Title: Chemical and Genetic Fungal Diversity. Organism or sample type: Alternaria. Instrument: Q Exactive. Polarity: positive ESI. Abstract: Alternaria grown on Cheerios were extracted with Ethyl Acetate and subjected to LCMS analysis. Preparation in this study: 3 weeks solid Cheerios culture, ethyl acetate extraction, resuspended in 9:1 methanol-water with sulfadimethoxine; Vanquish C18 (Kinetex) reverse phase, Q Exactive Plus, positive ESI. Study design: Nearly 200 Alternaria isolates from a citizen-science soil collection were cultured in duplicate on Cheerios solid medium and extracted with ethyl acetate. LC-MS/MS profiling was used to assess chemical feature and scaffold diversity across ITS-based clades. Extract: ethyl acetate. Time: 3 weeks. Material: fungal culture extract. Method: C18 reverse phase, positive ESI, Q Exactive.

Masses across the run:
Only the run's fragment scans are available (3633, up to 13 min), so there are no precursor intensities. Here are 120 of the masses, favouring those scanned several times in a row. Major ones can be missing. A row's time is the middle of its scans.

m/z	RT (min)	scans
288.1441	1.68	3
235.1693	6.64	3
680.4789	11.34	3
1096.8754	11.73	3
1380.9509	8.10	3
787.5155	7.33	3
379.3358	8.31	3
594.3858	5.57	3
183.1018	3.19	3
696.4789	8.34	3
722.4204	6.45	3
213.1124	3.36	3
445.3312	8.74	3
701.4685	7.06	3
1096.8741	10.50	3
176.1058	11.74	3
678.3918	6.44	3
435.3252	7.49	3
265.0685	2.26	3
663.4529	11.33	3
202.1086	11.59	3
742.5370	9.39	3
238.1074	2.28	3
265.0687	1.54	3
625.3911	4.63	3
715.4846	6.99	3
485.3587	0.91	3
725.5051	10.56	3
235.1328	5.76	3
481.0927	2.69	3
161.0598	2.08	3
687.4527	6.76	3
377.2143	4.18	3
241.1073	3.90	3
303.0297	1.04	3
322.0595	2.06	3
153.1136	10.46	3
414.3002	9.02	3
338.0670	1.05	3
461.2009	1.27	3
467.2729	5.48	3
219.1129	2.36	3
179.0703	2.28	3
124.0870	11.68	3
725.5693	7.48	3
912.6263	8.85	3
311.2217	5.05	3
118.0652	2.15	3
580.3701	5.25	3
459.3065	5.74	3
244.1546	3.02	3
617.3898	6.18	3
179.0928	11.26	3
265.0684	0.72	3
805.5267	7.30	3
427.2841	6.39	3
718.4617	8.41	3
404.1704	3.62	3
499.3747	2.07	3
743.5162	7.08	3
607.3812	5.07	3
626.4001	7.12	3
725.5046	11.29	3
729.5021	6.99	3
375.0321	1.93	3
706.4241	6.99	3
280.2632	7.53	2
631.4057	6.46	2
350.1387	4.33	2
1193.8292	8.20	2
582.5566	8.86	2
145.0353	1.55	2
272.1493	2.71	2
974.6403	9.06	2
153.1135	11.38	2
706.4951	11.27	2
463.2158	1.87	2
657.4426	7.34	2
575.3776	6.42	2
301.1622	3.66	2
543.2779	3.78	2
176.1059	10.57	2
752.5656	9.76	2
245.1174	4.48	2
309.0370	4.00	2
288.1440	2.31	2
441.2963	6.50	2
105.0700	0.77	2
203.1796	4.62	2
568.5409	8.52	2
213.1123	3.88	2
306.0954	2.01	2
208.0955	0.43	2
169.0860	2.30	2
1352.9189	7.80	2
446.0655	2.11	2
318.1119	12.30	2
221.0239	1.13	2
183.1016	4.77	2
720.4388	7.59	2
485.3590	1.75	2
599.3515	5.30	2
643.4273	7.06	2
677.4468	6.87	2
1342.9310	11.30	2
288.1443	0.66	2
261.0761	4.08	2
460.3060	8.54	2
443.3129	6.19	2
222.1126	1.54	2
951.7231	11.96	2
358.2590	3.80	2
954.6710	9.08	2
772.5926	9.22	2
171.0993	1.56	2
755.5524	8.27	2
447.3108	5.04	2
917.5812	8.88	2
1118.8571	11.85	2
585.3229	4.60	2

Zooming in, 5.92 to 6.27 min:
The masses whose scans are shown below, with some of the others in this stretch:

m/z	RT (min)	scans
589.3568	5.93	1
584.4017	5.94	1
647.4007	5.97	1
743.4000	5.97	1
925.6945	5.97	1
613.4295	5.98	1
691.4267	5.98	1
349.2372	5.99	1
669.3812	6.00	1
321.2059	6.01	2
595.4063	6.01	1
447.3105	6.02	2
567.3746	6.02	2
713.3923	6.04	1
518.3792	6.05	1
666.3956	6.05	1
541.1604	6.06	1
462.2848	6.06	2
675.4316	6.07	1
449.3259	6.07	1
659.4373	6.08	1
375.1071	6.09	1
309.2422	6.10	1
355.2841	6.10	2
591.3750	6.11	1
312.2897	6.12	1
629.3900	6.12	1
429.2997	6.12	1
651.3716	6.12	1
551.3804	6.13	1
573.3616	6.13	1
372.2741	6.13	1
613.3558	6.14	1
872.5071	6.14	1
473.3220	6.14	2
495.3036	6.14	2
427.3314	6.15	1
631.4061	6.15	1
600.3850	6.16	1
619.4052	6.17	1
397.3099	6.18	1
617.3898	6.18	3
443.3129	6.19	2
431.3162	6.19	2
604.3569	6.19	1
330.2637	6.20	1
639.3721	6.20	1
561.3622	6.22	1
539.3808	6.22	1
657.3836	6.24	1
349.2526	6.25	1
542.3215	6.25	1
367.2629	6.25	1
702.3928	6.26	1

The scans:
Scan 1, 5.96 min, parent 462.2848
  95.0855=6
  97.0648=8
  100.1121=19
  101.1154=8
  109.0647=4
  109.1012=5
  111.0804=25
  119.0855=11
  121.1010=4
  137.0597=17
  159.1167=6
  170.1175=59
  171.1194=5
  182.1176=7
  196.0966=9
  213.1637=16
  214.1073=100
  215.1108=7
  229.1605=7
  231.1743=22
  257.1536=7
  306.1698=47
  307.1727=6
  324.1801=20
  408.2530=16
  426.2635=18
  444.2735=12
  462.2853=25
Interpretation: The ion is C26H40NO6+. Estimated probability 1.00.
Peaks:
  95.0855 = C7H11+
  97.0648 = C6H9O+
  100.1121 = C6H14N+
  109.0647 = C7H9O+
  109.1012 = C8H13+
  111.0804 = C7H11O+
  119.0855 = C9H11+
  121.1010 = C9H13+
  137.0597 = C8H9O2+
  159.1167 = C12H15+
  170.1175 = C9H16NO2+
  182.1176 = C10H16NO2+
  196.0966 = C10H14NO3+
  213.1637 = C16H21+
  214.1073 = C10H16NO4+
  231.1743 = C16H23O+
  257.1536 = C17H21O2+
  306.1698 = C17H24NO4+
  324.1801 = C17H26NO5+
  408.2530 = C26H34NO3+ (loss of 3 H2O)
  426.2635 = C26H36NO4+ (loss of 2 H2O)
  444.2735 = C26H38NO5+ (loss of H2O)
  462.2853 = C26H40NO6+ (precursor)

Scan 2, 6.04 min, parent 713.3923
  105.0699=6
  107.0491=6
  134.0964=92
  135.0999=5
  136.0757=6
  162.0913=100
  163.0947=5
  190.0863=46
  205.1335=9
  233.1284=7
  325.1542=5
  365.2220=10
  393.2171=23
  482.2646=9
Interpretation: Ion formula probably C41H53N4O7+. Estimated probability 0.56.
Peaks:
  105.0699 = C8H9+
  107.0491 = C7H7O+
  134.0964 = C9H12N+
  136.0757 = C8H10NO+
  162.0913 = C10H12NO+
  190.0863 = C11H12NO2+
  205.1335 = C12H17N2O+
  233.1284 = C13H17N2O2+
  325.1542 = C19H21N2O3+
  365.2220 = C23H29N2O2+
  393.2171 = C24H29N2O3+
  482.2646 = C27H36N3O5+

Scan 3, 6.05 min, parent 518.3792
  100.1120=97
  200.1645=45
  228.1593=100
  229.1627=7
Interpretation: By mass alone: 100.1120 C6H14N+. Candidate ion formulas, none certain: C26H52N3O7+, score 0.09. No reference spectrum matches.

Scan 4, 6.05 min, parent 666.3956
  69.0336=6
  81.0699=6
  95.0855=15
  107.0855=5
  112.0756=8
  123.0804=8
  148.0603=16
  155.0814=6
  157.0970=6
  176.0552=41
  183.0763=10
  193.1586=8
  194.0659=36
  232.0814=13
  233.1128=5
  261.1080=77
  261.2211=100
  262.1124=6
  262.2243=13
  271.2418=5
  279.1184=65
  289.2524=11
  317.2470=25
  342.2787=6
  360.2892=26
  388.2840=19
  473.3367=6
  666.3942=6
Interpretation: Ion C34H56N3O10+, likely [M+H]+ of C34H55N3O10; structure open. Estimated probability 0.85.
Peaks:
  69.0336 = C4H5O+
  81.0699 = C6H9+
  95.0855 = C7H11+
  107.0855 = C8H11+
  112.0756 = C6H10NO+
  123.0804 = C8H11O+
  148.0603 = C5H10NO4+
  155.0814 = C7H11N2O2+
  157.0970 = C7H13N2O2+
  176.0552 = C6H10NO5+
  183.0763 = C8H11N2O3+
  193.1586 = C13H21O+
  194.0659 = C6H12NO6+
  232.0814 = C9H14NO6+
  233.1128 = C9H17N2O5+
  261.1080 = C10H17N2O6+
  261.2211 = C18H29O+
  271.2418 = C20H31+
  279.1184 = C10H19N2O7+
  289.2524 = C20H33O+
  317.2470 = C21H33O2+
  342.2787 = C23H36NO+
  360.2892 = C23H38NO2+
  388.2840 = C24H38NO3+
  473.3367 = C28H45N2O4+
  666.3942 = C34H56N3O10+ (precursor)

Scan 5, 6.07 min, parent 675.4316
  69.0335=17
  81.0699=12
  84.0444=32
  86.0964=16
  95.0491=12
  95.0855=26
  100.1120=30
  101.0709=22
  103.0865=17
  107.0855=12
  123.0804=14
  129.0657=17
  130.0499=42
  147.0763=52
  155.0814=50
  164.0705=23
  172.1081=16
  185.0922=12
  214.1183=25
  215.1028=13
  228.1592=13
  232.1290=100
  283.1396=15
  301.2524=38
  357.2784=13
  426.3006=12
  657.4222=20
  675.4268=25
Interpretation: Mass differences fit H2O to 657.4222. By mass alone: 172.1081 C7H14N3O2+, 155.0814 C7H11N2O2+, 147.0763 C5H11N2O3+, 130.0499 C5H8NO3+, 129.0657 C5H9N2O2+, 123.0804 C8H11O+, 107.0855 C8H11+, 103.0865 C4H11N2O+, 101.0709 C4H9N2O+, 100.1120 C6H14N+, 95.0855 C7H11+, 95.0491 C6H7O+, 86.0964 C5H12N+, 84.0444 C4H6NO+, 81.0699 C6H9+, 69.0335 C4H5O+. Candidate ion formulas, none certain: C36H59N4O8+, score 0.34. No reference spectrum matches.

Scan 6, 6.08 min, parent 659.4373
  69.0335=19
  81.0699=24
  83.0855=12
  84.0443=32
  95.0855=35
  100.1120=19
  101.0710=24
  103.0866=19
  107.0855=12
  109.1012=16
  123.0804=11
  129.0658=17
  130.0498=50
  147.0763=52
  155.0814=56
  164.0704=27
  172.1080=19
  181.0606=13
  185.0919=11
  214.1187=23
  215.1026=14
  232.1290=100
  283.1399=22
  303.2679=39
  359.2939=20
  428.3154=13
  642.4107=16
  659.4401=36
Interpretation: [M+H]+ of C36H58N4O7; a weak lead is Fusaristatin A, C=C1NC(=O)C(C)C(CCC(C)C(=O)C=CC(C)=CCCC(C)CCCCCC)OC(=O)C(CCC(N)=O)NC(=O)C(C)CNC1=O or something close to it. Estimated probability 0.68.
Peaks:
  69.0335 = C4H5O+
  81.0699 = C6H9+
  83.0855 = C6H11+
  84.0443 = C4H6NO+
  95.0855 = C7H11+
  100.1120 = C6H14N+
  101.0710 = C4H9N2O+
  103.0866 = C4H11N2O+
  107.0855 = C8H11+
  109.1012 = C8H13+
  123.0804 = C8H11O+
  129.0658 = C5H9N2O2+
  130.0498 = C5H8NO3+
  147.0763 = C5H11N2O3+
  155.0814 = C7H11N2O2+
  164.0704 = C9H10NO2+
  172.1080 = C7H14N3O2+
  181.0606 = C8H9N2O3+
  185.0919 = C8H13N2O3+
  214.1187 = C9H16N3O3+
  215.1026 = C9H15N2O4+
  232.1290 = C9H18N3O4+
  283.1399 = C12H19N4O4+
  303.2679 = C21H35O+
  359.2939 = C24H39O2+
  428.3154 = C27H42NO3+
  642.4107 = C36H56N3O7+ (loss of NH3)
  659.4401 = C36H59N4O7+ (precursor)

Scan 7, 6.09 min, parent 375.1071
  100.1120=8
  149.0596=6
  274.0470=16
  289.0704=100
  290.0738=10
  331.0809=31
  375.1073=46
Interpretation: Ion C19H19O8+, likely [M+H]+ of C19H18O8; structure open. Estimated probability 0.95.
Peaks:
  149.0596 = C9H9O2+
  274.0470 = C14H10O6+•
  289.0704 = C15H13O6+ (loss of C4H6O2)
  331.0809 = C17H15O7+ (loss of C2H4O)
  375.1073 = C19H19O8+ (precursor)

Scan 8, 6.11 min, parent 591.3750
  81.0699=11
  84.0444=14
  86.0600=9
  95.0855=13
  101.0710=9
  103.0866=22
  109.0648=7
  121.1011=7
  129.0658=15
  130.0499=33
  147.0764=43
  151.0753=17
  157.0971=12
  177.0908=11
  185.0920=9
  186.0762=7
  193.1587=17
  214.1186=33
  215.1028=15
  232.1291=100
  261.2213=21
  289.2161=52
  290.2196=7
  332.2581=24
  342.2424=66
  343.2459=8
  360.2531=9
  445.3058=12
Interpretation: Ion C31H51N4O7+, likely [M+H]+ of C31H50N4O7; structure open. Estimated probability 0.81.
Peaks:
  81.0699 = C6H9+
  84.0444 = C4H6NO+
  86.0600 = C4H8NO+
  95.0855 = C7H11+
  101.0710 = C4H9N2O+
  103.0866 = C4H11N2O+
  109.0648 = C7H9O+
  121.1011 = C9H13+
  129.0658 = C5H9N2O2+
  130.0499 = C5H8NO3+
  147.0764 = C5H11N2O3+
  151.0753 = C9H11O2+
  157.0971 = C7H13N2O2+
  177.0908 = C11H13O2+
  185.0920 = C8H13N2O3+
  186.0762 = C8H12NO4+
  193.1587 = C13H21O+
  214.1186 = C9H16N3O3+
  215.1028 = C9H15N2O4+
  232.1291 = C9H18N3O4+
  261.2213 = C18H29O+
  289.2161 = C19H29O2+
  332.2581 = C21H34NO2+
  342.2424 = C22H32NO2+
  360.2531 = C22H34NO3+
  445.3058 = C26H41N2O4+

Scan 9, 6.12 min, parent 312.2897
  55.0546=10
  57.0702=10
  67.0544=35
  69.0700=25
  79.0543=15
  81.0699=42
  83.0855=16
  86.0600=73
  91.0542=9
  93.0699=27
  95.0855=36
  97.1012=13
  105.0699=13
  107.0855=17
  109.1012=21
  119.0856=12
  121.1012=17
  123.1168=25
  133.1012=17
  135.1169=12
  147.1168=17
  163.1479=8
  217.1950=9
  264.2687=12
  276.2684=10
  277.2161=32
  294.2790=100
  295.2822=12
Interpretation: Tentatively the lipid SPB 19:2;O2 (C19H37NO2, [M+H]+). Estimated probability 0.86.
Peaks:
  55.0546 = C4H7+
  57.0702 = C4H9+
  67.0544 = C5H7+
  69.0700 = C5H9+
  79.0543 = C6H7+
  81.0699 = C6H9+
  83.0855 = C6H11+
  86.0600 = C4H8NO+
  91.0542 = C7H7+
  93.0699 = C7H9+
  95.0855 = C7H11+
  97.1012 = C7H13+
  105.0699 = C8H9+
  107.0855 = C8H11+
  109.1012 = C8H13+
  119.0856 = C9H11+
  121.1012 = C9H13+
  123.1168 = C9H15+
  133.1012 = C10H13+
  135.1169 = C10H15+
  147.1168 = C11H15+
  163.1479 = C12H19+
  217.1950 = C16H25+
  264.2687 = C18H34N+ (loss of CH4O2)
  276.2684 = C19H34N+ (loss of 2 H2O)
  294.2790 = C19H36NO+ (loss of H2O)

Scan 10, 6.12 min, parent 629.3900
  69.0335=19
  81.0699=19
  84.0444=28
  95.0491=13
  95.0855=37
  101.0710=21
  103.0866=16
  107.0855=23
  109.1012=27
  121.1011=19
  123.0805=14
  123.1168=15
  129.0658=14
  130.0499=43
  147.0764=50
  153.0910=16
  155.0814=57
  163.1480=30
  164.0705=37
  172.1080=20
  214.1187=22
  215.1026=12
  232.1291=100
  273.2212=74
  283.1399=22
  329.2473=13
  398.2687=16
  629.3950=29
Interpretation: Ion formula probably C34H53N4O7+. Another ion of the same compound would help confirm this. Estimated probability 0.58.
Peaks:
  69.0335 = C4H5O+
  81.0699 = C6H9+
  84.0444 = C4H6NO+
  95.0491 = C6H7O+
  95.0855 = C7H11+
  101.0710 = C4H9N2O+
  103.0866 = C4H11N2O+
  107.0855 = C8H11+
  109.1012 = C8H13+
  121.1011 = C9H13+
  123.0805 = C8H11O+
  123.1168 = C9H15+
  129.0658 = C5H9N2O2+
  130.0499 = C5H8NO3+
  147.0764 = C5H11N2O3+
  153.0910 = C9H13O2+
  155.0814 = C7H11N2O2+
  163.1480 = C12H19+
  164.0705 = C9H10NO2+
  172.1080 = C7H14N3O2+
  214.1187 = C9H16N3O3+
  215.1026 = C9H15N2O4+
  232.1291 = C9H18N3O4+
  273.2212 = C19H29O+
  283.1399 = C12H19N4O4+
  329.2473 = C22H33O2+
  398.2687 = C25H36NO3+
  629.3950 = C34H53N4O7+ (precursor)

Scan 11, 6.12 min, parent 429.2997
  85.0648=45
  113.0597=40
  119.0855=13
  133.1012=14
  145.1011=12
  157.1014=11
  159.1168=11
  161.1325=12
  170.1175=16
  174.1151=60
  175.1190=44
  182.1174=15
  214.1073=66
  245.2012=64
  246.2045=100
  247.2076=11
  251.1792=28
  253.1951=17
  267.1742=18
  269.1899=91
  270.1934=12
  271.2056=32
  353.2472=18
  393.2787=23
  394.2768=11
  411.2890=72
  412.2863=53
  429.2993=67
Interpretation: The ion is C27H41O4+. Estimated probability 1.00.
Peaks:
  85.0648 = C5H9O+
  113.0597 = C6H9O2+
  119.0855 = C9H11+
  133.1012 = C10H13+
  145.1011 = C11H13+
  157.1014 = C12H13+
  159.1168 = C12H15+
  161.1325 = C12H17+
  251.1792 = C19H23+
  253.1951 = C19H25+
  267.1742 = C19H23O+
  269.1899 = C19H25O+
  271.2056 = C19H27O+
  353.2472 = C24H33O2+ (loss of C3H8O2)
  393.2787 = C27H37O2+ (loss of 2 H2O)
  411.2890 = C27H39O3+ (loss of H2O)
  429.2993 = C27H41O4+ (precursor)

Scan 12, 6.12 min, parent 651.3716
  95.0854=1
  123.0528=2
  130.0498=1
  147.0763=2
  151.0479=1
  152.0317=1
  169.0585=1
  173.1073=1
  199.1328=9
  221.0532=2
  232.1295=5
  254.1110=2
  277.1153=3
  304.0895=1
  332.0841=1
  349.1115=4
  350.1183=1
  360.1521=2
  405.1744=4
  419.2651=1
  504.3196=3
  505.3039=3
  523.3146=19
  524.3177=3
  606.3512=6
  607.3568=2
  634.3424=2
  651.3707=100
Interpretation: Mass differences fit CH3NO to 606.3512. By mass alone: 173.1073 C11H13N2+, 147.0763 C5H11N2O3+, 130.0498 C5H8NO3+, 95.0854 C7H11+. Candidate ion formulas, none certain: C31H51N6O9+, score 0.27. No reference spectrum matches.

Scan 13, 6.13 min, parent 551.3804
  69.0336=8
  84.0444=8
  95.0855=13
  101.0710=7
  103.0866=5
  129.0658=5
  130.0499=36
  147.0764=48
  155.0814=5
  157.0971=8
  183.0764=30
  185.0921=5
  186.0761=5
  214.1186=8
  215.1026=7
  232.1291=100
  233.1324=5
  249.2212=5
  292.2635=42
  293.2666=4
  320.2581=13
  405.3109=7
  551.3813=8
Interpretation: Ion C29H51N4O6+, likely [M+H]+ of C29H50N4O6; structure open. Estimated probability 0.93.
Peaks:
  69.0336 = C4H5O+
  84.0444 = C4H6NO+
  95.0855 = C7H11+
  101.0710 = C4H9N2O+
  103.0866 = C4H11N2O+
  129.0658 = C5H9N2O2+
  130.0499 = C5H8NO3+
  147.0764 = C5H11N2O3+
  155.0814 = C7H11N2O2+
  157.0971 = C7H13N2O2+
  183.0764 = C8H11N2O3+
  185.0921 = C8H13N2O3+
  186.0761 = C8H12NO4+
  214.1186 = C9H16N3O3+
  215.1026 = C9H15N2O4+
  232.1291 = C9H18N3O4+
  249.2212 = C17H29O+
  292.2635 = C19H34NO+
  320.2581 = C20H34NO2+
  405.3109 = C24H41N2O3+
  551.3813 = C29H51N4O6+ (precursor)

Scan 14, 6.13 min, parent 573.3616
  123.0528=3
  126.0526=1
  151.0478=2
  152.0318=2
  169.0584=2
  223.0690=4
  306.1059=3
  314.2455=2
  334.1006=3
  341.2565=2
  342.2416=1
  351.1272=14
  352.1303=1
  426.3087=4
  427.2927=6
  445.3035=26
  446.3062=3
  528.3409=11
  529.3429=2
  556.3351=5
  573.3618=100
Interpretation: Comes out with scan 13, and the two masses fit one molecule, C29H50N4O6, as [M+H]+ there and [M+Na]+ here. So this ion is probably C29H50N4NaO6+.
Peaks:
  123.0528 = C4H8N2NaO+
  126.0526 = C4H9NNaO2+
  151.0478 = C5H8N2NaO2+
  152.0318 = C5H7NNaO3+
  169.0584 = C5H10N2NaO3+
  223.0690 = C8H12N2NaO4+
  306.1059 = C12H17N3NaO5+
  314.2455 = C19H33NNaO+
  334.1006 = C13H17N3NaO6+
  341.2565 = C20H34N2NaO+
  351.1272 = C13H20N4NaO6+
  426.3087 = C24H41N3NaO2+
  528.3409 = C28H47N3NaO5+ (loss of CH3NO)
  556.3351 = C29H47N3NaO6+ (loss of NH3)
  573.3618 = C29H50N4NaO6+ (precursor)

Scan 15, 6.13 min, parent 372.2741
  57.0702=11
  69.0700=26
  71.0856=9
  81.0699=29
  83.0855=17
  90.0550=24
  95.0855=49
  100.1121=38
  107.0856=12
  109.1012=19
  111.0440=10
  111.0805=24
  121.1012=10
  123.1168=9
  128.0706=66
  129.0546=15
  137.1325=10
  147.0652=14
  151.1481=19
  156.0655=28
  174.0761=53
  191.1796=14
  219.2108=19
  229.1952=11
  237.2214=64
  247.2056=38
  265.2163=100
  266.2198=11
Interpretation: Ion C20H38NO5+, likely [M+H]+ of C20H37NO5; structure open. Estimated probability 0.87.
Peaks:
  57.0702 = C4H9+
  69.0700 = C5H9+
  71.0856 = C5H11+
  81.0699 = C6H9+
  83.0855 = C6H11+
  90.0550 = C3H8NO2+
  95.0855 = C7H11+
  100.1121 = C6H14N+
  107.0856 = C8H11+
  109.1012 = C8H13+
  111.0440 = C6H7O2+
  111.0805 = C7H11O+
  121.1012 = C9H13+
  123.1168 = C9H15+
  128.0706 = C6H10NO2+
  129.0546 = C6H9O3+
  137.1325 = C10H17+
  147.0652 = C6H11O4+
  151.1481 = C11H19+
  156.0655 = C7H10NO3+
  174.0761 = C7H12NO4+
  191.1796 = C14H23+
  219.2108 = C16H27+
  229.1952 = C17H25+
  237.2214 = C16H29O+
  247.2056 = C17H27O+
  265.2163 = C17H29O2+

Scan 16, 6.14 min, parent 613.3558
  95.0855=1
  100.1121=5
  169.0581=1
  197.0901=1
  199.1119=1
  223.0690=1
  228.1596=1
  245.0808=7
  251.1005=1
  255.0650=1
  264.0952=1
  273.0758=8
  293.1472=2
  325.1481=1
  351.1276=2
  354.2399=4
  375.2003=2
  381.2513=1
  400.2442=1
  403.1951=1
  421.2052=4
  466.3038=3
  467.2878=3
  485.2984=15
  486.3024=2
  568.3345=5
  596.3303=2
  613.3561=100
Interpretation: Elutes with scan 8, and together they fit one molecule, C31H50N4O7, as [M+H]+ there and [M+Na]+ here. So this ion is probably C31H50N4NaO7+.
Peaks:
  95.0855 = C7H11+
  100.1121 = C6H14N+
  169.0581 = C5H10N2NaO3+
  197.0901 = C7H14N2NaO3+
  199.1119 = C14H15O+
  223.0690 = C8H12N2NaO4+
  228.1596 = C12H22NO3+
  251.1005 = C10H16N2NaO4+
  264.0952 = C10H15N3NaO4+
  293.1472 = C13H22N2NaO4+
  325.1481 = C12H22N4NaO5+
  351.1276 = C13H20N4NaO6+
  375.2003 = C17H28N4NaO4+
  403.1951 = C18H28N4NaO5+
  421.2052 = C18H30N4NaO6+
  466.3038 = C26H41N3NaO3+
  568.3345 = C30H47N3NaO6+ (loss of CH3NO)
  596.3303 = C31H47N3NaO7+ (loss of NH3)
  613.3561 = C31H50N4NaO7+ (precursor)

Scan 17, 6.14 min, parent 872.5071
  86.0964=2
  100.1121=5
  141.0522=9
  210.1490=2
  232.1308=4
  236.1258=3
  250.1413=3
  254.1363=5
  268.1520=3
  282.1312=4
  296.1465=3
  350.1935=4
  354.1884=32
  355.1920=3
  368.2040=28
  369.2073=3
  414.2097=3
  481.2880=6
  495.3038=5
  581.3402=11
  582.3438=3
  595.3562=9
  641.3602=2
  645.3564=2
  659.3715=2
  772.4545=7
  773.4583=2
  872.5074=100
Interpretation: By mass alone: 100.1121 C6H14N+, 86.0964 C5H12N+. No formula scored well. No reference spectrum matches.

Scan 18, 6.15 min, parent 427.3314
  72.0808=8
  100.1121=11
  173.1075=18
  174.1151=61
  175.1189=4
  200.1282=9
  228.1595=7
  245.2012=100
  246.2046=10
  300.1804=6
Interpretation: By mass alone: 173.1075 C11H13N2+, 100.1121 C6H14N+, 72.0808 C4H10N+. Candidate ion formulas, none certain: C27H43N2O2+, score 0.30. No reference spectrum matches.

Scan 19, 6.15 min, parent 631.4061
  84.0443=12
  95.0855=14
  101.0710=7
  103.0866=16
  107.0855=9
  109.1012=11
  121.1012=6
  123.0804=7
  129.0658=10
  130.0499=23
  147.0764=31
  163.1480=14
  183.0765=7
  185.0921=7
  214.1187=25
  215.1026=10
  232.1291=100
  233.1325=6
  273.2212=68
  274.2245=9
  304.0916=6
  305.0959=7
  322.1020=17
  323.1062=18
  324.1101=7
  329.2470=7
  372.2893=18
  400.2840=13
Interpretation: Ion formula probably C34H55N4O7+. Estimated probability 0.57.
Peaks:
  84.0443 = C4H6NO+
  95.0855 = C7H11+
  101.0710 = C4H9N2O+
  103.0866 = C4H11N2O+
  107.0855 = C8H11+
  109.1012 = C8H13+
  121.1012 = C9H13+
  123.0804 = C8H11O+
  129.0658 = C5H9N2O2+
  130.0499 = C5H8NO3+
  147.0764 = C5H11N2O3+
  163.1480 = C12H19+
  183.0765 = C8H11N2O3+
  185.0921 = C8H13N2O3+
  214.1187 = C9H16N3O3+
  215.1026 = C9H15N2O4+
  232.1291 = C9H18N3O4+
  273.2212 = C19H29O+
  304.0916 = C14H14N3O5+
  305.0959 = C23H13O+
  322.1020 = C14H16N3O6+
  323.1062 = C23H15O2+
  329.2470 = C22H33O2+
  372.2893 = C24H38NO2+
  400.2840 = C25H38NO3+

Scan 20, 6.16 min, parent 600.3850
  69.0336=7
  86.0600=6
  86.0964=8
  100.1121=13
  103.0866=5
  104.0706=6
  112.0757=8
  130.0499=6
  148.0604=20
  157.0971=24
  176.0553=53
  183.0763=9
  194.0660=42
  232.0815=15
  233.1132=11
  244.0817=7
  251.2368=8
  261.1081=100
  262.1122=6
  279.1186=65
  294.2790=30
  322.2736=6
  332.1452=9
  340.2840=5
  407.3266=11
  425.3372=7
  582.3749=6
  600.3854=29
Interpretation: Ion C30H54N3O9+, likely [M+H]+ of C30H53N3O9; structure open. Estimated probability 0.77.
Peaks:
  69.0336 = C4H5O+
  86.0600 = C4H8NO+
  86.0964 = C5H12N+
  100.1121 = C6H14N+
  103.0866 = C4H11N2O+
  104.0706 = C4H10NO2+
  112.0757 = C6H10NO+
  130.0499 = C5H8NO3+
  148.0604 = C5H10NO4+
  157.0971 = C7H13N2O2+
  176.0553 = C6H10NO5+
  183.0763 = C8H11N2O3+
  194.0660 = C6H12NO6+
  232.0815 = C9H14NO6+
  233.1132 = C9H17N2O5+
  244.0817 = C10H14NO6+
  251.2368 = C17H31O+
  261.1081 = C10H17N2O6+
  279.1186 = C10H19N2O7+
  294.2790 = C19H36NO+
  322.2736 = C20H36NO2+
  332.1452 = C13H22N3O7+
  340.2840 = C20H38NO3+
  407.3266 = C24H43N2O3+
  425.3372 = C24H45N2O4+
  582.3749 = C30H52N3O8+ (loss of H2O)
  600.3854 = C30H54N3O9+ (precursor)

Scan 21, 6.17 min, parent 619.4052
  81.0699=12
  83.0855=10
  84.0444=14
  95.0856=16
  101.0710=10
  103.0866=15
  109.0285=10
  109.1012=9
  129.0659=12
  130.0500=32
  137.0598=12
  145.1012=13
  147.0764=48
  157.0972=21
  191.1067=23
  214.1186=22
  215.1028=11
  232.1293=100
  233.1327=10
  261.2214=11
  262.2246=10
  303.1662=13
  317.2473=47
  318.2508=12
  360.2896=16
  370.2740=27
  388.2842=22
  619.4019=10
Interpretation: Ion C33H55N4O7+, likely [M+H]+ of C33H54N4O7; structure open. Estimated probability 0.80.
Peaks:
  81.0699 = C6H9+
  83.0855 = C6H11+
  84.0444 = C4H6NO+
  95.0856 = C7H11+
  101.0710 = C4H9N2O+
  103.0866 = C4H11N2O+
  109.0285 = C6H5O2+
  109.1012 = C8H13+
  129.0659 = C5H9N2O2+
  130.0500 = C5H8NO3+
  137.0598 = C8H9O2+
  145.1012 = C11H13+
  147.0764 = C5H11N2O3+
  157.0972 = C7H13N2O2+
  191.1067 = C12H15O2+
  214.1186 = C9H16N3O3+
  215.1028 = C9H15N2O4+
  232.1293 = C9H18N3O4+
  261.2214 = C18H29O+
  303.1662 = C12H23N4O5+
  317.2473 = C21H33O2+
  360.2896 = C23H38NO2+
  370.2740 = C24H36NO2+
  388.2842 = C24H38NO3+
  619.4019 = C33H55N4O7+ (precursor)

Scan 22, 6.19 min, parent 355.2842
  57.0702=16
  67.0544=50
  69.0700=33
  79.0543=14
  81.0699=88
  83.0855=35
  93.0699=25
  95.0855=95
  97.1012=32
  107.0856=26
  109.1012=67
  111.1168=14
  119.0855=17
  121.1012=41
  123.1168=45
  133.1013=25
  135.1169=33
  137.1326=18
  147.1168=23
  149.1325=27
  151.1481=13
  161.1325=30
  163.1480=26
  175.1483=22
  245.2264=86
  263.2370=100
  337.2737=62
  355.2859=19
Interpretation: Ion C21H39O4+, likely [M+H]+ of C21H38O4; structure open. Estimated probability 0.97.
Peaks:
  57.0702 = C4H9+
  67.0544 = C5H7+
  69.0700 = C5H9+
  79.0543 = C6H7+
  81.0699 = C6H9+
  83.0855 = C6H11+
  93.0699 = C7H9+
  95.0855 = C7H11+
  97.1012 = C7H13+
  107.0856 = C8H11+
  109.1012 = C8H13+
  111.1168 = C8H15+
  119.0855 = C9H11+
  121.1012 = C9H13+
  123.1168 = C9H15+
  133.1013 = C10H13+
  135.1169 = C10H15+
  137.1326 = C10H17+
  147.1168 = C11H15+
  149.1325 = C11H17+
  151.1481 = C11H19+
  161.1325 = C12H17+
  163.1480 = C12H19+
  175.1483 = C13H19+
  245.2264 = C18H29+
  263.2370 = C18H31O+ (loss of C3H8O3)
  337.2737 = C21H37O3+ (loss of H2O)
  355.2859 = C21H39O4+ (precursor)

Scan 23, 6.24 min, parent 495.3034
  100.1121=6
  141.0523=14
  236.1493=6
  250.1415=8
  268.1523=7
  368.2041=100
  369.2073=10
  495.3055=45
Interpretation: Ion C24H44N2NaO7+, likely [M+Na]+ of C24H44N2O7; structure open. Estimated probability 0.98. Likely class: Peptidomimetics.
Peaks:
  100.1121 = C6H14N+
  141.0523 = C5H10NaO3+
  236.1493 = C10H22NO5+
  250.1415 = C12H21NNaO3+
  268.1523 = C12H23NNaO4+
  368.2041 = C17H31NNaO6+
  495.3055 = C24H44N2NaO7+ (precursor)

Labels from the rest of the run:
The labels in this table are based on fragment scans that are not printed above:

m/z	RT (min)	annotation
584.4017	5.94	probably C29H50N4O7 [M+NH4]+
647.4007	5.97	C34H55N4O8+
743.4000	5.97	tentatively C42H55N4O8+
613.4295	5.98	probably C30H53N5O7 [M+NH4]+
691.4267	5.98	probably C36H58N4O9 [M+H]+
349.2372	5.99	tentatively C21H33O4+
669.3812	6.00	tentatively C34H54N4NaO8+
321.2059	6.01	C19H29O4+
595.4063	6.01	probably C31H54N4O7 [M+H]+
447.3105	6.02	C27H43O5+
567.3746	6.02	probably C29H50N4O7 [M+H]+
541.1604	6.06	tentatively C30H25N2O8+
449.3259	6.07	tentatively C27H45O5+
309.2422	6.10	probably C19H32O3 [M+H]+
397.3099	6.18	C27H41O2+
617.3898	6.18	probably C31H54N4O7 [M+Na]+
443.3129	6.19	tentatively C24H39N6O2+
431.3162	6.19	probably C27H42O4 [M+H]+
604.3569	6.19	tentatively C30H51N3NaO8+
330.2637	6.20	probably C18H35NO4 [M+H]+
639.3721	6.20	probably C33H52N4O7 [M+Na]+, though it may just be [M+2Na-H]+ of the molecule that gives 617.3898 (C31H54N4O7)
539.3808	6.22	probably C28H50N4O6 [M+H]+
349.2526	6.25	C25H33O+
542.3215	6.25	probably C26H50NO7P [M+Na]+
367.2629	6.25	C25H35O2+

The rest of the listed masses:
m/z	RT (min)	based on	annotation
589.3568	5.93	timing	probably [M+Na]+ of the molecule that gives 584.4017 (C29H50N4O7)
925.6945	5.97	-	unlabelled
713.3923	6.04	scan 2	tentatively C41H53N4O7+
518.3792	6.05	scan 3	unlabelled
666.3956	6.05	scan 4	probably C34H55N3O10 [M+H]+
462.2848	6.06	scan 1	C26H40NO6+
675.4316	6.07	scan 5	unlabelled
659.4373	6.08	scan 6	tentatively Fusaristatin A or an isomer, C36H58N4O7 [M+H]+
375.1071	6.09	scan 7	probably C19H18O8 [M+H]+
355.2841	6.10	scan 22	probably C21H38O4 [M+H]+
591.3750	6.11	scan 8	probably C31H50N4O7 [M+H]+
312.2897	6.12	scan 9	tentatively SPB 19:2;O2, C19H37NO2 [M+H]+
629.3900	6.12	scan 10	tentatively C34H53N4O7+
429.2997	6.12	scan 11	C27H41O4+
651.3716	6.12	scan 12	unlabelled
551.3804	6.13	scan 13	probably C29H50N4O6 [M+H]+
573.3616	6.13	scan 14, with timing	probably [M+Na]+ of the molecule that gives 551.3804 (C29H50N4O6)
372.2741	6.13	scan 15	probably C20H37NO5 [M+H]+
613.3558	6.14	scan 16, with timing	probably [M+Na]+ of the molecule that gives 591.3750 (C31H50N4O7)
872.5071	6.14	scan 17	unlabelled
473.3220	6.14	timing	probably [M+H]+ of the molecule that gives 495.3036 (C24H44N2O7)
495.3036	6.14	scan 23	probably C24H44N2O7 [M+Na]+
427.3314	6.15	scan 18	unlabelled
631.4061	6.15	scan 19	tentatively C34H55N4O7+
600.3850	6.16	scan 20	probably C30H53N3O9 [M+H]+
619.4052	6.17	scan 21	probably C33H54N4O7 [M+H]+
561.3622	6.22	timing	probably [M+Na]+ of the molecule that gives 539.3808 (C28H50N4O6)
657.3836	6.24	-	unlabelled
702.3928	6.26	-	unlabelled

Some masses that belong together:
- At 5.94 min, 2 masses probably come from one molecule, C29H50N4O7: 584.4017 [M+NH4]+ and 589.3568 [M+Na]+.
- At 6.11 min, 2 masses probably come from one molecule, C31H50N4O7: 591.3750 [M+H]+ and 613.3558 [M+Na]+.
- At 6.13 min, 2 masses probably come from one molecule, C29H50N4O6: 551.3804 [M+H]+ and 573.3616 [M+Na]+.
- At 6.14 min, 2 masses probably come from one molecule, C24H44N2O7: 495.3036 [M+Na]+ and 473.3220 [M+H]+.
- At 6.22 min, 2 masses probably come from one molecule, C28H50N4O6: 539.3808 [M+H]+ and 561.3622 [M+Na]+.